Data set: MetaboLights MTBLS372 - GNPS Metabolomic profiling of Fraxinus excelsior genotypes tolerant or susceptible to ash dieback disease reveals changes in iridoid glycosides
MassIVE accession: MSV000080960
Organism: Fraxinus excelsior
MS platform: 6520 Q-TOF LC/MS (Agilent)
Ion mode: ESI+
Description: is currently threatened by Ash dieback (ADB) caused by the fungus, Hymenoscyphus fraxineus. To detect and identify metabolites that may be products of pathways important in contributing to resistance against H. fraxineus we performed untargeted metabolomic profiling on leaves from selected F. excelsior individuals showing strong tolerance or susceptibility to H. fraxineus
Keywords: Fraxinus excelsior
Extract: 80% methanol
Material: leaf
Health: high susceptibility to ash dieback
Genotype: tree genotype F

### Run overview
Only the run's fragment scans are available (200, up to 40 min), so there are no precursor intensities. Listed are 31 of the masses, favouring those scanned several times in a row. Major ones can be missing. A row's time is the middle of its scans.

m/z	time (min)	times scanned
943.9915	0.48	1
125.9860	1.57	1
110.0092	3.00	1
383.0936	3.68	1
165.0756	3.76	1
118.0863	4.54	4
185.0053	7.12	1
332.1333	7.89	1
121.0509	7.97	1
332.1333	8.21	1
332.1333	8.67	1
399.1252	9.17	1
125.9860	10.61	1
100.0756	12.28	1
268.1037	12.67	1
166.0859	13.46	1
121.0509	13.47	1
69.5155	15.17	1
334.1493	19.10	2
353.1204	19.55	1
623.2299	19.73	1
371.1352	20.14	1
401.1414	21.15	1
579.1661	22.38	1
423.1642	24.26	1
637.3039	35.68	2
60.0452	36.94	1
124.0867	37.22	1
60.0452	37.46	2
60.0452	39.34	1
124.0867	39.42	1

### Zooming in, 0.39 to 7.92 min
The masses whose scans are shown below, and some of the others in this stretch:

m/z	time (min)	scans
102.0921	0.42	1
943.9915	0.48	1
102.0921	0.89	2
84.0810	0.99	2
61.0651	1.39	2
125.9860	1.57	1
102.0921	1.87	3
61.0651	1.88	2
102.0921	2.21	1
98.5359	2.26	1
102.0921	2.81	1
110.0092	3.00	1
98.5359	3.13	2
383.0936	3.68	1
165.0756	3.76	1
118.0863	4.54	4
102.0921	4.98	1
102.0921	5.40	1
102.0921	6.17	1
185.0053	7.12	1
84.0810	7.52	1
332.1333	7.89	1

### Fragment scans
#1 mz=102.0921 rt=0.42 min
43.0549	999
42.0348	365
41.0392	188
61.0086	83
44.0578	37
Best ion formula, uncertain: C5H12NO+.
Fragment ions:
43.0549 C3H7+ (C2H5NO lost)
42.0348 C2H4N+ (C3H8O lost)
41.0392 C3H5+ (C2H7NO lost)

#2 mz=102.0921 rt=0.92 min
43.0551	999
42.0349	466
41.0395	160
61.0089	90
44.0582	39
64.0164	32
Best ion formula, uncertain: C5H12NO+.
Fragment ions:
43.0551 C3H7+ (C2H5NO lost)
41.0395 C3H5+ (C2H7NO lost)

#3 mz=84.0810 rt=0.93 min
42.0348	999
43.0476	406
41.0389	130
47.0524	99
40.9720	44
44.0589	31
Best ion formula, uncertain: C5H10N+. This ion alone may not settle the call.
Fragment ions:
42.0348 C2H4N+ (C3H6 lost)
41.0389 C3H5+ (C2H5N lost)

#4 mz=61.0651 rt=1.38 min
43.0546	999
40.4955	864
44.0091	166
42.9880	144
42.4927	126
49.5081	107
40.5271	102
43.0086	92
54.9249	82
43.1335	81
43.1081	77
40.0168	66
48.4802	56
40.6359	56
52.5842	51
Best ion formula, uncertain: C3H9O+. This scan alone may not settle the call.

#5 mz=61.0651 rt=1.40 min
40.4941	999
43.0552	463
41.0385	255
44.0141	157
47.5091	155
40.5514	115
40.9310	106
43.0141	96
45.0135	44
Best ion formula, uncertain: C3H9O+. This scan alone may not settle the call. Much of the strong signal is not assigned to this ion.

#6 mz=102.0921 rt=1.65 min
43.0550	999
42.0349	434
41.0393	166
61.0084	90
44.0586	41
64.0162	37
Fragments with one fitting formula: 43.0550 C3H7+, 41.0393 C3H5+.

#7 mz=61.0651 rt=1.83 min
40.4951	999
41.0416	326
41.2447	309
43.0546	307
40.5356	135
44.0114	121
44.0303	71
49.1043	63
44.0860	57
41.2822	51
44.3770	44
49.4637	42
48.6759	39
Ion formula C3H9O+; adduct and structure open. This scan alone may not settle the call. Much of the strong signal is not assigned to this ion.

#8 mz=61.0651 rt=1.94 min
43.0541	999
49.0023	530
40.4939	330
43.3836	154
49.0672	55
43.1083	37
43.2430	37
Ion formula C3H9O+; adduct and structure open. This scan alone may not settle the call. Much of the strong signal is not assigned to this ion.

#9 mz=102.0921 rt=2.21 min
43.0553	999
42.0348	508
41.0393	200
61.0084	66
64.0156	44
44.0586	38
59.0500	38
Fragments with one fitting formula: 42.0348 C2H4N+, 41.0393 C3H5+.

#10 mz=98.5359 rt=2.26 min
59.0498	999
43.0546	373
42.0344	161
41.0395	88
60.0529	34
No confident match or formula.

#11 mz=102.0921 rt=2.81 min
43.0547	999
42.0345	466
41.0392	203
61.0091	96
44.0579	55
Best ion formula, uncertain: C5H12NO+.
Fragment ions:
43.0547 C3H7+ (C2H5NO lost)
42.0345 C2H4N+ (C3H8O lost)
41.0392 C3H5+ (C2H7NO lost)

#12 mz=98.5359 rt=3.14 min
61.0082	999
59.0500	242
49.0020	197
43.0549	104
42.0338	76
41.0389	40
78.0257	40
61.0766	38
Unassigned.

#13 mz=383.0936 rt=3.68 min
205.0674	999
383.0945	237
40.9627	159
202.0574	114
Candidate ion formulas, none certain: C18H18ClF2N2O3+ 0.16.

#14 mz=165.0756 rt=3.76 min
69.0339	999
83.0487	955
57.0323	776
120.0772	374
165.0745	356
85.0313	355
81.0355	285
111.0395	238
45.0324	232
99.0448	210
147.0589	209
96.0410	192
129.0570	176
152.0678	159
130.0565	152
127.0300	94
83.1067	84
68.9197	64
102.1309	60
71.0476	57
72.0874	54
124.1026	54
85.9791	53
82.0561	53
Ion formula C6H13O5+; adduct and structure open.
Fragment ions:
165.0745 C6H13O5+ precursor
99.0448 C5H7O2+
83.0487 C5H7O+
69.0339 C4H5O+
57.0323 C3H5O+
45.0324 C2H5O+
Chance of each structure:
1,5-anhydro-glucitol, OCC1OCC(O)C(O)C1O as [M+H]+, p=0.08
Mannitol, OCC(O)C(O)C(O)C(O)CO as [M+H-H2O]+, p=0.07
2-[(1R)-1,2-dihydroxyethyl]oxolane-3,4-diol, OCC(O)C1OCC(O)C1O as [M+H]+, p=0.07
oxepane-2,3,5,6-tetrol, OC1COC(O)C(O)CC1O as [M+H]+, p=0.04
other, p=0.74

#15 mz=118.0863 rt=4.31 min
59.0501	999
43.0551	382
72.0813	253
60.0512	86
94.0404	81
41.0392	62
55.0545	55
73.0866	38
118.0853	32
Ion formula C5H12NO2+; adduct and structure open. Likely class: Carboxylic acids and derivatives.
Fragment ions:
118.0853 C5H12NO2+ precursor
72.0813 C4H10N+ (CH2O2 lost)
59.0501 C3H7O+ (C2H5NO lost)
55.0545 C4H7+ (CH5NO2 lost)
43.0551 C3H7+ (C2H5NO2 lost)
41.0392 C3H5+ (C2H7NO2 lost)

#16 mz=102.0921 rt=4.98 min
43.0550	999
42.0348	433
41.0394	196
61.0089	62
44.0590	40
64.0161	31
Best ion formula, uncertain: C5H12NO+.
Fragment ions:
43.0550 C3H7+ (C2H5NO lost)
42.0348 C2H4N+ (C3H8O lost)
41.0394 C3H5+ (C2H7NO lost)

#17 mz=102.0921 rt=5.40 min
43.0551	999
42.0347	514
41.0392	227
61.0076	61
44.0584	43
Best ion formula, uncertain: C5H12NO+.
Fragment ions:
43.0551 C3H7+ (C2H5NO lost)
42.0347 C2H4N+ (C3H8O lost)
41.0392 C3H5+ (C2H7NO lost)

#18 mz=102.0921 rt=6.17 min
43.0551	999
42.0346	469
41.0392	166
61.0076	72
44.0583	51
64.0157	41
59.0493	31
Best ion formula, uncertain: C5H12NO+.
Fragment ions:
43.0551 C3H7+ (C2H5NO lost)
42.0346 C2H4N+ (C3H8O lost)
41.0392 C3H5+ (C2H7NO lost)

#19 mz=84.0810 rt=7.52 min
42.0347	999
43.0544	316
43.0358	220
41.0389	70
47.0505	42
Ion formula C5H10N+; adduct and structure open. Likely class: Organonitrogen compounds.
Fragment ions:
43.0544 C3H7+ (C2H3N lost)
42.0347 C2H4N+ (C3H6 lost)
41.0389 C3H5+ (C2H5N lost)

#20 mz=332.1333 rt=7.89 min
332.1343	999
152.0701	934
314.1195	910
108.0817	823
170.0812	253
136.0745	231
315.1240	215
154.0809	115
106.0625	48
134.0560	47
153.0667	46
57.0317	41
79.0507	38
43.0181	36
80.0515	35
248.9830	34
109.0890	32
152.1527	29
Neutral losses: C6H10O5 to 170.0812, C6H12O6 to 152.0701. Fragments with one fitting formula: 170.0812 C8H12NO3+.

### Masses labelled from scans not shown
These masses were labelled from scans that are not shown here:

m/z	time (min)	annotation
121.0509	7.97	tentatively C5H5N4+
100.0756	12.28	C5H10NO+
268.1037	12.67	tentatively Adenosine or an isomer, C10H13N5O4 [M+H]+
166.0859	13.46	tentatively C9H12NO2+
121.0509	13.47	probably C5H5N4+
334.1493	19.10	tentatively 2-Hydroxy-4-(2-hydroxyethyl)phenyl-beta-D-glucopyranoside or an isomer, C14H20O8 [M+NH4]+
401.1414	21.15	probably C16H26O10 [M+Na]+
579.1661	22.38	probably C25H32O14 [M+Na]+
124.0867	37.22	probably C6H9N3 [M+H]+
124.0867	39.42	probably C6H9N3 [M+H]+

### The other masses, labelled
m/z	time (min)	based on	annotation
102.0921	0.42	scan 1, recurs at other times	tentatively C5H12NO+ (perhaps background, or a peak's tail)
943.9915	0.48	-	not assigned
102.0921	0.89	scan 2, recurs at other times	tentatively C5H12NO+ (perhaps background, or a peak's tail)
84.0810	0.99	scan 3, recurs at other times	tentatively C5H10N+ (perhaps background, or a peak's tail)
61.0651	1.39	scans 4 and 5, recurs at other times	tentatively C3H9O+ (perhaps background, or a peak's tail)
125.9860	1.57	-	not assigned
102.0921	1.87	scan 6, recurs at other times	not assigned (perhaps background, or a peak's tail)
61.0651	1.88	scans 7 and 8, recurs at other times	probably C3H9O+ (the spectrum may be mixed) (perhaps background, or a peak's tail)
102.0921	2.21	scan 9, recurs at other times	not assigned (perhaps background, or a peak's tail)
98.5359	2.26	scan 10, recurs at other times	not assigned (perhaps background, or a peak's tail)
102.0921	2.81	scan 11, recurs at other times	tentatively C5H12NO+ (perhaps background, or a peak's tail)
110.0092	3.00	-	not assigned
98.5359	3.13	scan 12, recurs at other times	not assigned (perhaps background, or a peak's tail)
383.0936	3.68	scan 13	not assigned
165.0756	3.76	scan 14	C6H13O5+
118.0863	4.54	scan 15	C5H12NO2+
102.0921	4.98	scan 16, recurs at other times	tentatively C5H12NO+ (perhaps background, or a peak's tail)
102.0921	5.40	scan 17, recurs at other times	tentatively C5H12NO+ (perhaps background, or a peak's tail)
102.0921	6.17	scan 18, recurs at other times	tentatively C5H12NO+ (perhaps background, or a peak's tail)
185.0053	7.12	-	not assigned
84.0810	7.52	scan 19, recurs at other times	C5H10N+ (perhaps background, or a peak's tail)
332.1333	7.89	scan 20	not assigned
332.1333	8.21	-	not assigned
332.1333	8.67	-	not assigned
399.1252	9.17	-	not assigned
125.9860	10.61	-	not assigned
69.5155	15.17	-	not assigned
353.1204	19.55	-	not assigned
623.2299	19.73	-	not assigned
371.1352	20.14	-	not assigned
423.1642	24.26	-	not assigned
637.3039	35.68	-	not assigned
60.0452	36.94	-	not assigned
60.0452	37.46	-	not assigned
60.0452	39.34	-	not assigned